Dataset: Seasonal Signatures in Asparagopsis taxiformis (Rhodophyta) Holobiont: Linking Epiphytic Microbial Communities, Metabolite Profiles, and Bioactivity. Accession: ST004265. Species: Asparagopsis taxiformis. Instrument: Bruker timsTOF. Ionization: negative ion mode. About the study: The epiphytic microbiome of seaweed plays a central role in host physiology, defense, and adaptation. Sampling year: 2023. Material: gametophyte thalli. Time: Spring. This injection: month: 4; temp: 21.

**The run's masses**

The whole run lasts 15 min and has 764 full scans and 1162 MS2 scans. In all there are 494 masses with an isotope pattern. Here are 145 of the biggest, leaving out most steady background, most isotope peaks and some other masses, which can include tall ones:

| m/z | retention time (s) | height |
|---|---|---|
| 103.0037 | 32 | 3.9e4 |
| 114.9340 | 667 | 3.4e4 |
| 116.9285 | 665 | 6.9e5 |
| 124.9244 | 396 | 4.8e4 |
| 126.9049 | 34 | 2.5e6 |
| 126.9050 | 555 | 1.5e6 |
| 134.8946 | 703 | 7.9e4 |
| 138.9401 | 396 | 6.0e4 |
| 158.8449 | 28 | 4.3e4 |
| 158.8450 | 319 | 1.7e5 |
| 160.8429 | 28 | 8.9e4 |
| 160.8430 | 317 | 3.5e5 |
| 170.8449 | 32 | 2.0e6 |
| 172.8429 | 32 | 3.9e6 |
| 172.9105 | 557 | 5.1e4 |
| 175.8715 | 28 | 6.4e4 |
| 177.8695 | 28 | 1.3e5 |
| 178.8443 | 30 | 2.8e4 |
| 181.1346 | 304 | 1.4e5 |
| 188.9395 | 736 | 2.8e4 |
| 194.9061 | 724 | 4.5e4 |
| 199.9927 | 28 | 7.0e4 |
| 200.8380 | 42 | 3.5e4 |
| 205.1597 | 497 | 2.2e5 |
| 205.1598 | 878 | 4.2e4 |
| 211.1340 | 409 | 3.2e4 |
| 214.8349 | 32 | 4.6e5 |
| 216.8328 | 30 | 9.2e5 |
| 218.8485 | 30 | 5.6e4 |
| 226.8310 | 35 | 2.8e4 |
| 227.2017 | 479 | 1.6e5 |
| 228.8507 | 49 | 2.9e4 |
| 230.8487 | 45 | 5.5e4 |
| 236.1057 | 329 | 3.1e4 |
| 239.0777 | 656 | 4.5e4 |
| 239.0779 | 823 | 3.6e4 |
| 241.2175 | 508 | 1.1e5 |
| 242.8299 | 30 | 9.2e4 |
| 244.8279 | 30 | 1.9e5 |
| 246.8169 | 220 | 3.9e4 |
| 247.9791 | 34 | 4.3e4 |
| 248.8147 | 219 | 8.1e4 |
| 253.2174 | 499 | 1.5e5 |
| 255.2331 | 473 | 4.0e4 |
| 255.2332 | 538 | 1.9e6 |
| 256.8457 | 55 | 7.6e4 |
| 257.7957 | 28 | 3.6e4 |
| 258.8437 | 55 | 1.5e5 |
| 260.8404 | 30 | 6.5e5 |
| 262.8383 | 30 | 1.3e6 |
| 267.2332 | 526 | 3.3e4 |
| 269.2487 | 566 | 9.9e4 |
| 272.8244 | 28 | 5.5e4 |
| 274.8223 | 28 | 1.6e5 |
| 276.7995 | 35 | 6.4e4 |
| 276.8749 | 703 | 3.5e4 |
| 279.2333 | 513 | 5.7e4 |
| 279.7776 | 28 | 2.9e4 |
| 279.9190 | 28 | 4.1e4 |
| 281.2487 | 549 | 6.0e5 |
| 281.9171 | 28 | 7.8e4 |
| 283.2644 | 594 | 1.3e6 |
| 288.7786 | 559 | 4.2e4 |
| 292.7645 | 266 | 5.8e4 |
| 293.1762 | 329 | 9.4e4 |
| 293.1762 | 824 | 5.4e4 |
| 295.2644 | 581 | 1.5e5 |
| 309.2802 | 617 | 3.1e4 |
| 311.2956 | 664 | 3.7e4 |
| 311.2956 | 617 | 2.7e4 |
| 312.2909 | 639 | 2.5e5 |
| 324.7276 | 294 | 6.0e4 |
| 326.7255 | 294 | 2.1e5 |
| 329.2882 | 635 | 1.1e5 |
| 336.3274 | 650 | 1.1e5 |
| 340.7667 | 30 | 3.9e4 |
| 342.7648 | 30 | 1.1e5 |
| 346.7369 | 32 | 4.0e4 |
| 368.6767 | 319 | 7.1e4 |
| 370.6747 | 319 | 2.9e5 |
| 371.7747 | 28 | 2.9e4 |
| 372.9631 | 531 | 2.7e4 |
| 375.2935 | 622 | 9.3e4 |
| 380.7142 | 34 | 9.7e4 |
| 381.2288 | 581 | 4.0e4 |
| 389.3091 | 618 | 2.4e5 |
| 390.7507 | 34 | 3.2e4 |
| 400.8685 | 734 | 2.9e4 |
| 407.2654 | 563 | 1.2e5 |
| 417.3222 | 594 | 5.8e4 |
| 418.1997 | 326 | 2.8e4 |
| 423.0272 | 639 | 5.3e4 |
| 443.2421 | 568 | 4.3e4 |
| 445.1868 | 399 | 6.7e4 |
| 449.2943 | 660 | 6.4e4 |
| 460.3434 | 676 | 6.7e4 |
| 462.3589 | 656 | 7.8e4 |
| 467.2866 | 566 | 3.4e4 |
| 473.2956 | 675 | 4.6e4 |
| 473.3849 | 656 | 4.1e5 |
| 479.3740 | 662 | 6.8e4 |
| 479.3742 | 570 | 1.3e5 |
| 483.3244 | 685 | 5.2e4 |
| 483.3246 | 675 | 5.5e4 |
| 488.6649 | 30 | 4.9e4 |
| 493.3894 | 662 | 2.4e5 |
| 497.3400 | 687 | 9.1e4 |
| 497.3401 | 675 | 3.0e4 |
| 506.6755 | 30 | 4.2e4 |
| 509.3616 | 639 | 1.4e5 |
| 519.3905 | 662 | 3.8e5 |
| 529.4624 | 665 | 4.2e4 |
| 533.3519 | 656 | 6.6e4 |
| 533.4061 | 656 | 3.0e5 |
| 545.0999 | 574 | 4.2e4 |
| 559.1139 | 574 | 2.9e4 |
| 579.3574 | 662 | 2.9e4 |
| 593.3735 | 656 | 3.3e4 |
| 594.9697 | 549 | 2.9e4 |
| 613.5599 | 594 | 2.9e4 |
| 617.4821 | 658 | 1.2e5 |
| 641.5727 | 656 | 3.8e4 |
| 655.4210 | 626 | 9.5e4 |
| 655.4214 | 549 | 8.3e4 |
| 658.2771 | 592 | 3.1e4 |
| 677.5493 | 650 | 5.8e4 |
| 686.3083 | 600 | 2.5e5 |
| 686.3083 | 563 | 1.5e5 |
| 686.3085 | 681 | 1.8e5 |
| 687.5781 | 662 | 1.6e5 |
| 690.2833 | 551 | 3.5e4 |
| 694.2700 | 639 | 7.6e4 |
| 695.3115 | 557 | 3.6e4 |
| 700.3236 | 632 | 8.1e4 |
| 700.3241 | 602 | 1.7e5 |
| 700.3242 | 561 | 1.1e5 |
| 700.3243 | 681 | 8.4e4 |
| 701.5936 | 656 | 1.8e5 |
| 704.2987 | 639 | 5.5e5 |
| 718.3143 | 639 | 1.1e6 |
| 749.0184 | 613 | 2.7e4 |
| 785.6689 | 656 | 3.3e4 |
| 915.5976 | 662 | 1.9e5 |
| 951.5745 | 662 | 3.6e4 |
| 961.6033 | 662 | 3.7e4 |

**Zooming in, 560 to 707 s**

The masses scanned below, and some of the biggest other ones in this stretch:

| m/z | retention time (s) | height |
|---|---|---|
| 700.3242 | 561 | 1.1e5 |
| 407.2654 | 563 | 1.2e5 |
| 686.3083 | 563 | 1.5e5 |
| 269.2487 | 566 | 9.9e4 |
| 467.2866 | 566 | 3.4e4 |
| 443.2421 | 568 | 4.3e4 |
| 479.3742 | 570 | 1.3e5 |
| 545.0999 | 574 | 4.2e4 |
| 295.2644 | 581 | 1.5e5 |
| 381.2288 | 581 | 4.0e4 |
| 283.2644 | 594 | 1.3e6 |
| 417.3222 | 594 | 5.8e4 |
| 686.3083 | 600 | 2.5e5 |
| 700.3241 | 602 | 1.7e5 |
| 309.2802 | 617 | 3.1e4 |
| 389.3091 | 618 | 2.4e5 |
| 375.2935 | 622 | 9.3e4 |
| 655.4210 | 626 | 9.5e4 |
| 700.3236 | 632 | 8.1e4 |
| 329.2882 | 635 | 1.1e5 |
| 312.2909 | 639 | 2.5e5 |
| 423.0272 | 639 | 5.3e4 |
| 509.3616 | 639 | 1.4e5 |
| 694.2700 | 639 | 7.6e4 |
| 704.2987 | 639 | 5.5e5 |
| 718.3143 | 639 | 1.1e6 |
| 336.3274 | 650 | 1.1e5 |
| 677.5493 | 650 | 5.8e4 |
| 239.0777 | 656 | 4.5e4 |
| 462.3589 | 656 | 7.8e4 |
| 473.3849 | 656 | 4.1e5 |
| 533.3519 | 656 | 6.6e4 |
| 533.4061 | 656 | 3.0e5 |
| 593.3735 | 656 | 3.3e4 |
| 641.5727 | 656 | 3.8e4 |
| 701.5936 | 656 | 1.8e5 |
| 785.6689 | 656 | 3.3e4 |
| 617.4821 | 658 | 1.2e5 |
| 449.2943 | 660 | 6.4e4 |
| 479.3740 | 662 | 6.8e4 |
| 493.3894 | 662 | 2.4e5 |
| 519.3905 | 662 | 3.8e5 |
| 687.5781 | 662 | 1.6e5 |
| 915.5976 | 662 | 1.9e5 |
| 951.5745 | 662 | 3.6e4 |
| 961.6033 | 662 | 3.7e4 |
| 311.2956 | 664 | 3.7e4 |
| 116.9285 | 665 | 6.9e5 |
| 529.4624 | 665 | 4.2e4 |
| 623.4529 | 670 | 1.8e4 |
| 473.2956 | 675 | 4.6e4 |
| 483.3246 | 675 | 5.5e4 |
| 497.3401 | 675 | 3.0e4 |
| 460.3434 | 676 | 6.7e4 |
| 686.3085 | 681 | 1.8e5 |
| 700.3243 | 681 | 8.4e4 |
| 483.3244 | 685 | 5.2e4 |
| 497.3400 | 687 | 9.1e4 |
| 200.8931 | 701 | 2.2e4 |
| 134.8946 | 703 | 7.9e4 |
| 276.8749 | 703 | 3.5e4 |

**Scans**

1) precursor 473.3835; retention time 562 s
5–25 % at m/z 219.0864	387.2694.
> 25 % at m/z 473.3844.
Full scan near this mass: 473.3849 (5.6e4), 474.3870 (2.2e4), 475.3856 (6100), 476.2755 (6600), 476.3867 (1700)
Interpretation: Ion formula probably C27H53O6-. Another ion of the same compound would help confirm this.

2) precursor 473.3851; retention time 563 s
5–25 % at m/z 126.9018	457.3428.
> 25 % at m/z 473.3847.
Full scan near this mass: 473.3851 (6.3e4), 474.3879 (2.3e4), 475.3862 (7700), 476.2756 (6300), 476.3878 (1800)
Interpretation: Ion formula probably C27H53O6-. Another ion of the same compound would help confirm this.

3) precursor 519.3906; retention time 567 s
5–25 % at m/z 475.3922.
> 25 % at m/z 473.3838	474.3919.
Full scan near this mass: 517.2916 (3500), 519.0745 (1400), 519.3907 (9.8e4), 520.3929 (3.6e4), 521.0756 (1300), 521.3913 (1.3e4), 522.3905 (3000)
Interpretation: Ion formula probably C28H55O8-.
Annotated peaks: 473.3838: C27H53O6- (loss of CH2O2)

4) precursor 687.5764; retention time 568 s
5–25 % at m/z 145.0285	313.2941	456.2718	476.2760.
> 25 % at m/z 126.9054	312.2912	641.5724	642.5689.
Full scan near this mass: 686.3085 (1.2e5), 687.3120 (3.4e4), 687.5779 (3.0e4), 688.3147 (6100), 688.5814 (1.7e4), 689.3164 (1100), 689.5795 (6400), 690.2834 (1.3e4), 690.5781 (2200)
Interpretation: Ion formula probably C40H79O8-. This scan alone may not settle the call. Some main peaks are unassigned, so the spectrum may be mixed. The spectrum may be mixed.

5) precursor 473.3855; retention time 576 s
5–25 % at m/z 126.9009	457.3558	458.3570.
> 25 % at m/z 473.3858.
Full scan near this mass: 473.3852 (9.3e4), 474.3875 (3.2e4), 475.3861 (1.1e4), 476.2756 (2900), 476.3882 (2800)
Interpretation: Appears at about the same time as scan 3, whose fragments include this mass, so it may be a piece formed before the scan. From this scan alone: Ion formula probably C27H53O6-. Another ion of the same compound would help confirm this.

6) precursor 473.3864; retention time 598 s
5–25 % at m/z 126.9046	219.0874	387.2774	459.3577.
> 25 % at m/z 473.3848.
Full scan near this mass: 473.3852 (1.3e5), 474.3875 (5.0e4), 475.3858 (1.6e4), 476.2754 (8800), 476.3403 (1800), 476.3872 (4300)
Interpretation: This mass peaks at the same time as that of scan 3, whose fragments include this mass, so it may be a piece broken off in the ion source. Without that clue: Ion formula probably C27H53O6-. Another ion of the same compound would help confirm this.

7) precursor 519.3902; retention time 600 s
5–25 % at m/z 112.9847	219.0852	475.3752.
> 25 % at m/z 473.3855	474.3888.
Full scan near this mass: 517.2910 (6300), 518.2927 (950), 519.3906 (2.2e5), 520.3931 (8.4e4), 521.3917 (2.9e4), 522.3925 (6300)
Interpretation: Ion formula probably C28H55O8-. This scan alone may not settle the call.
Annotated peaks: 473.3855: C27H53O6- (loss of CH2O2)

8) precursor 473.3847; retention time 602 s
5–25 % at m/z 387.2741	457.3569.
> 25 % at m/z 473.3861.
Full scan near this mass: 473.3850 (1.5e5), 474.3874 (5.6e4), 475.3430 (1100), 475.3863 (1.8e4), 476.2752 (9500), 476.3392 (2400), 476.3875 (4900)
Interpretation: This mass peaks at the same time as that of scan 3, whose fragments include this mass, so it may be a piece broken off in the ion source. Going by this scan only: Ion formula probably C27H53O6-. Another ion of the same compound would help confirm this.

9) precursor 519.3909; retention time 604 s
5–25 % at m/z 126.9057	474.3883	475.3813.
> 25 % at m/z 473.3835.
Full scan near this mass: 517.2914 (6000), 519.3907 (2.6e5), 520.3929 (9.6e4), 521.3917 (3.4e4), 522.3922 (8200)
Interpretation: The ion is C28H55O8-. This scan alone may not settle the call.
Annotated peaks: 473.3835: C27H53O6- (loss of CH2O2)

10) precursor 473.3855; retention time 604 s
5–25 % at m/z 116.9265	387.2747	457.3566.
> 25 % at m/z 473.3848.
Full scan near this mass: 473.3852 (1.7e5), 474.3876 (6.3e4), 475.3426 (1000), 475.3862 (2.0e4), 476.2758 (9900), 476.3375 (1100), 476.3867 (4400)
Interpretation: This mass peaks at the same time as that of scan 3, which has this ion among its fragments, so it may be a piece formed before the scan. Going by this scan only: Ion formula probably C27H53O6-. Another ion of the same compound would help confirm this.

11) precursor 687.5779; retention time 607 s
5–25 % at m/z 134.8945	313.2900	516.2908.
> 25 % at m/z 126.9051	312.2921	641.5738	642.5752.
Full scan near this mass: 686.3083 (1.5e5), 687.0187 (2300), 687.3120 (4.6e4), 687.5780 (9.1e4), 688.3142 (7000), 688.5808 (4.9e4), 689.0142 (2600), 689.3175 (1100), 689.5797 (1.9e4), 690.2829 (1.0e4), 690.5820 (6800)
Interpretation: Ion formula probably C40H79O8-. This scan alone may not settle the call.

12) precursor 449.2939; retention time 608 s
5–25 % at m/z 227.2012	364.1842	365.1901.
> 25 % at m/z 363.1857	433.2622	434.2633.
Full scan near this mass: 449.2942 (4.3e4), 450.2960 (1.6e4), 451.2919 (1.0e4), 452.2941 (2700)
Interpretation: Tentative formulas, best first: C26H42ClN2O2-, score 0.11.

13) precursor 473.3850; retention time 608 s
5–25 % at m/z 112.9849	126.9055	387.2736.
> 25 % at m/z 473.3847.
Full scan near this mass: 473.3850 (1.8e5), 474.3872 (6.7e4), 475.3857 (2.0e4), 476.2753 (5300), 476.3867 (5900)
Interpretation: This mass peaks at the same time as that of scan 3, which has this ion among its fragments, so it may be a piece formed before the scan. Going by this scan only: Ion formula probably C27H53O6-.

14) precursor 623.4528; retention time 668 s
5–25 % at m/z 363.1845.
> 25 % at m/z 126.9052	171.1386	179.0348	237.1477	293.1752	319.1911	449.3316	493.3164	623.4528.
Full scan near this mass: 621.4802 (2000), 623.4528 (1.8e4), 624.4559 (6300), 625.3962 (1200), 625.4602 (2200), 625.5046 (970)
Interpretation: Ion C36H63O8-, likely [M-H]- of C36H64O8; structure open. This scan alone may not settle the call.
Annotated peaks: 171.1386: C10H19O2-; 179.0348: C9H7O4-; 293.1752: C17H25O4-; 319.1911: C19H27O4-; 493.3164: C28H45O7- (loss of C8H18O); 623.4528: C36H63O8- precursor

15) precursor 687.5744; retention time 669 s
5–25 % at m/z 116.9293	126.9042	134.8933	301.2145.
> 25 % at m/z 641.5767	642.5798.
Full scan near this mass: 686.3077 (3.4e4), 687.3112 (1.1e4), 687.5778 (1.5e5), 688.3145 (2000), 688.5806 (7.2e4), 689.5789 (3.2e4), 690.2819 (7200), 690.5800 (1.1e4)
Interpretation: Reads as inorganic or metal-containing ion.

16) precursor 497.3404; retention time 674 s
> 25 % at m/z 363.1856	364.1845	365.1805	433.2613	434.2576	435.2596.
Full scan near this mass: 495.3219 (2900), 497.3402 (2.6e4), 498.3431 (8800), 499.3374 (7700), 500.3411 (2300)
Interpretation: Ion formula probably C29H50ClO4-. Another ion of the same compound would help confirm this. Some main peaks are unassigned, so the spectrum may be mixed.

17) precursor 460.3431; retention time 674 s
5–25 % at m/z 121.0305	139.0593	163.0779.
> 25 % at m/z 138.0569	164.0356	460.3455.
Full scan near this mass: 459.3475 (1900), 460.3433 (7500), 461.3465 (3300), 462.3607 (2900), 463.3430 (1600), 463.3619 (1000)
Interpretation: Ion formula probably C28H46NO4-.
Annotated peaks: 121.0305: C7H5O2-; 138.0569: C7H8NO2-; 164.0356: C8H6NO3-; 460.3455: C28H46NO4- precursor
Structure candidates for C28H47NO4 [M-H]-, most likely first: CC(=CCOC(=O)CCC1=C(C)C(O)=NC1=O)CCCC(C)CCCC(C)CCCC(C)C (0.45); none of these (0.55)

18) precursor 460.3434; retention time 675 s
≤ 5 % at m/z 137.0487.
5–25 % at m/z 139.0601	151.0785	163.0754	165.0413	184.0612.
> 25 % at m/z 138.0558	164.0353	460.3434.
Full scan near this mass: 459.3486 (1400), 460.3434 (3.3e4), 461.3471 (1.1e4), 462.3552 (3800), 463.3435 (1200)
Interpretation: Ion formula probably C28H46NO4-.
Annotated peaks: 138.0558: C7H8NO2-; 164.0353: C8H6NO3-; 184.0612: C8H10NO4-; 460.3434: C28H46NO4- precursor
Structure candidates for C28H47NO4 [M-H]-, most likely first: CC(=CCOC(=O)CCC1=C(C)C(O)=NC1=O)CCCC(C)CCCC(C)CCCC(C)C (0.45); none of these (0.55)

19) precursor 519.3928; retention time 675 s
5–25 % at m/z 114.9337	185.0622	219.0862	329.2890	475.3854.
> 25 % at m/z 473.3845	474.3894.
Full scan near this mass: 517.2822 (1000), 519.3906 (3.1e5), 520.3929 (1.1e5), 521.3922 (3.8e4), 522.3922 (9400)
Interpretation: Ion formula probably C28H55O8-. This scan alone may not settle the call.
Annotated peaks: 473.3845: C27H53O6- (loss of CH2O2)

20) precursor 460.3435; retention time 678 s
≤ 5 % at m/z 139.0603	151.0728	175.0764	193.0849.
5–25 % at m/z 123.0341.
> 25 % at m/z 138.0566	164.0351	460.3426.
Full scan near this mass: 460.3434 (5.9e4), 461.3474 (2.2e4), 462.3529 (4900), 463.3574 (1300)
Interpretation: Ion formula probably C28H46NO4-.
Annotated peaks: 138.0566: C7H8NO2-; 164.0351: C8H6NO3-; 460.3426: C28H46NO4- precursor
Structure candidates for C28H47NO4 [M-H]-, most likely first: CC(=CCOC(=O)CCC1=C(C)C(O)=NC1=O)CCCC(C)CCCC(C)CCCC(C)C (0.45); none of these (0.55)

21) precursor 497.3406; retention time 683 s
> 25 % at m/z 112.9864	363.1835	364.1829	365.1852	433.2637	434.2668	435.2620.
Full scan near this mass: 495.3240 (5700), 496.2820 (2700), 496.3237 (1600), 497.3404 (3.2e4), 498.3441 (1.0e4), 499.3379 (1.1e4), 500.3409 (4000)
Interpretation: Ion formula probably C29H50ClO4-. Another ion of the same compound would help confirm this. Some main peaks are unassigned, so the spectrum may be mixed.

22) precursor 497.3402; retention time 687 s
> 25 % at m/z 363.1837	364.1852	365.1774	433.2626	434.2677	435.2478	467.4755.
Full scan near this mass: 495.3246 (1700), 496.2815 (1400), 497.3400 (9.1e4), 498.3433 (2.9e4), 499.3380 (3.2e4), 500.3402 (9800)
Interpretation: Ion formula probably C29H50ClO4-. Another ion of the same compound would help confirm this. Some main peaks are unassigned, so the spectrum may be mixed.

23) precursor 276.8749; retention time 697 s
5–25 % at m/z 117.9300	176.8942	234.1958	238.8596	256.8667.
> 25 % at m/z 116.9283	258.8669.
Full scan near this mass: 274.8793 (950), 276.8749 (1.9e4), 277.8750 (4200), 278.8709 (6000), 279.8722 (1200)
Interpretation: Reads as inorganic or metal-containing ion.

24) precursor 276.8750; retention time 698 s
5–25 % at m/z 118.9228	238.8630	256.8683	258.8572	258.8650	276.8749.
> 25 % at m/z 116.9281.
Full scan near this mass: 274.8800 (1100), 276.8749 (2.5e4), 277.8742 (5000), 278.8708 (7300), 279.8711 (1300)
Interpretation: Reads as inorganic or metal-containing ion.

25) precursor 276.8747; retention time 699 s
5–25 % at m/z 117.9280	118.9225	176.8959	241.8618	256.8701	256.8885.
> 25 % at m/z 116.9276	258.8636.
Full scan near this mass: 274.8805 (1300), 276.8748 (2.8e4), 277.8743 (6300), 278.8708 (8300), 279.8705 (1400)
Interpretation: Reads as inorganic or metal-containing ion.

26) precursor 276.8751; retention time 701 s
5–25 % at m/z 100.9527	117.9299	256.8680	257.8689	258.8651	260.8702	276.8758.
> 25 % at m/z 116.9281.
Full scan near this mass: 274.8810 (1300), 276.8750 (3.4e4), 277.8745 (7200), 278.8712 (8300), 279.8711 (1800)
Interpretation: Reads as inorganic or metal-containing ion.

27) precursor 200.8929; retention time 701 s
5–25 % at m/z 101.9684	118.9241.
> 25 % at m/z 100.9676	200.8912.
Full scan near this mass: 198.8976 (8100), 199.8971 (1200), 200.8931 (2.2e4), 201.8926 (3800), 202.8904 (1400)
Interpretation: Reads as inorganic or metal-containing ion. This scan alone may not settle the call.

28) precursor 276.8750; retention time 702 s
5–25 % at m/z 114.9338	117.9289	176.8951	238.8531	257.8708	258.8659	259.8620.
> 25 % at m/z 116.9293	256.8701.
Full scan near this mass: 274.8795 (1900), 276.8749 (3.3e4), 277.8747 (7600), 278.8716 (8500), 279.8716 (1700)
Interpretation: Reads as inorganic or metal-containing ion.

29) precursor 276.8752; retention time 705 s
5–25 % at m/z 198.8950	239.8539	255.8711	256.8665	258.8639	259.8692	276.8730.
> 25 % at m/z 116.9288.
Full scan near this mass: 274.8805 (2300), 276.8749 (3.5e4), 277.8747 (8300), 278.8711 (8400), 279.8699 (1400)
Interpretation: Reads as inorganic or metal-containing ion.

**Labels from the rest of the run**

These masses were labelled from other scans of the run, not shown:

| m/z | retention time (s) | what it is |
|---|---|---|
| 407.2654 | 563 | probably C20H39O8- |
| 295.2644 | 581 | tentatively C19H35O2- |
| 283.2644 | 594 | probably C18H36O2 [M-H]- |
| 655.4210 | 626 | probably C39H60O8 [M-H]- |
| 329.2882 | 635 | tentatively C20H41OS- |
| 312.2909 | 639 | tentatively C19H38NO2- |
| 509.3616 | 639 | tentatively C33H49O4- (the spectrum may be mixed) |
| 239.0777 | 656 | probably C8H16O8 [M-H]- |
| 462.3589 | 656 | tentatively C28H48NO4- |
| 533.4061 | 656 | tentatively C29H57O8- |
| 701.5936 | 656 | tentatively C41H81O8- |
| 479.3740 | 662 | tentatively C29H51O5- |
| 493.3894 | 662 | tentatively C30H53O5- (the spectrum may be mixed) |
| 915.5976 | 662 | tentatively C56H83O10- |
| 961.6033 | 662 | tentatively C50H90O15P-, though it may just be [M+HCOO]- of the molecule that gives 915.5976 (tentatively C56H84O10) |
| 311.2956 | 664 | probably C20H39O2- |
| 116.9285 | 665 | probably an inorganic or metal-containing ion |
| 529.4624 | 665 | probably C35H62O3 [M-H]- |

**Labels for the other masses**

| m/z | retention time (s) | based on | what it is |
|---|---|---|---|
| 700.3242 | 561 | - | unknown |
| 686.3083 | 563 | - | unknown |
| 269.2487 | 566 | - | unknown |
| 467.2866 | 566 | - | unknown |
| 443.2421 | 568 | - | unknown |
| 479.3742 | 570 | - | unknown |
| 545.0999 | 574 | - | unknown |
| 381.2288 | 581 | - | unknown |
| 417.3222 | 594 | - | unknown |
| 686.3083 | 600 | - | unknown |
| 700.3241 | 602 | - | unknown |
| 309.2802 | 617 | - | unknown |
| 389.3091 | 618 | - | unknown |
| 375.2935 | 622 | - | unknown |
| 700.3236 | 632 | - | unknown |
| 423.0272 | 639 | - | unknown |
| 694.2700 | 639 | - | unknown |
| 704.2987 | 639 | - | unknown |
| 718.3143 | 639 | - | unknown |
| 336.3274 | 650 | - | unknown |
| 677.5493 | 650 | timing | probably [M+Cl]- of the molecule that gives 701.5936 (tentatively C39H78O6) |
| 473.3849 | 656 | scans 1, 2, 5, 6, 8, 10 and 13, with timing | C27H53O6-, probably an in-source fragment of the molecule that gives 519.3905 (tentatively C28H55O8-) |
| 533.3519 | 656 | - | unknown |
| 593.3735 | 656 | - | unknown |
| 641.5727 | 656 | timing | probably [M-H]- of the molecule that gives 701.5936 (tentatively C39H78O6) |
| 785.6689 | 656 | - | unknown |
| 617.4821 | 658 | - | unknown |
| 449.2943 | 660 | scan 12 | unknown |
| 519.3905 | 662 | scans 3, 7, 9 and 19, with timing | probably [M+HCOO]- of the molecule that gives 533.4061 (tentatively C27H54O6) |
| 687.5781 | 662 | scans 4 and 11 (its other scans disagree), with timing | probably [M+HCOO]- of the molecule that gives 701.5936 (tentatively C39H78O6) |
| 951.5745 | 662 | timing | probably [M+Cl]- of the molecule that gives 915.5976 (tentatively C56H84O10) |
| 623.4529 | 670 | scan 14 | probably C36H64O8 [M-H]- |
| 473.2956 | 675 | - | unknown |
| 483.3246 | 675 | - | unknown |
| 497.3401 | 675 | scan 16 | tentatively C29H50ClO4- (the spectrum may be mixed) |
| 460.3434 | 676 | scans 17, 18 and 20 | tentatively C28H46NO4- |
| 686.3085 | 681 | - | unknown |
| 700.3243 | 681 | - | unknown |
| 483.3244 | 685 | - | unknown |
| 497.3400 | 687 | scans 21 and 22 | tentatively C29H50ClO4- (the spectrum may be mixed) |
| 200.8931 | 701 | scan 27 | probably an inorganic or metal-containing ion |
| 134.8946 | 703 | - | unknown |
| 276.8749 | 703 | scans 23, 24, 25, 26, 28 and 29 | probably an inorganic or metal-containing ion |

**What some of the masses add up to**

- At 656 s, 2 masses probably come from one molecule, C27H54O6: 533.4061 [M+CH3COO]- and 519.3905 [M+HCOO]-.
- At 656 s, 4 masses probably come from one molecule, C39H78O6: 701.5936 [M+CH3COO]-, 641.5727 [M-H]-, 687.5781 [M+HCOO]- and 677.5493 [M+Cl]-.
- At 662 s, 2 masses probably come from one molecule, C56H84O10: 915.5976 [M-H]- and 951.5745 [M+Cl]-.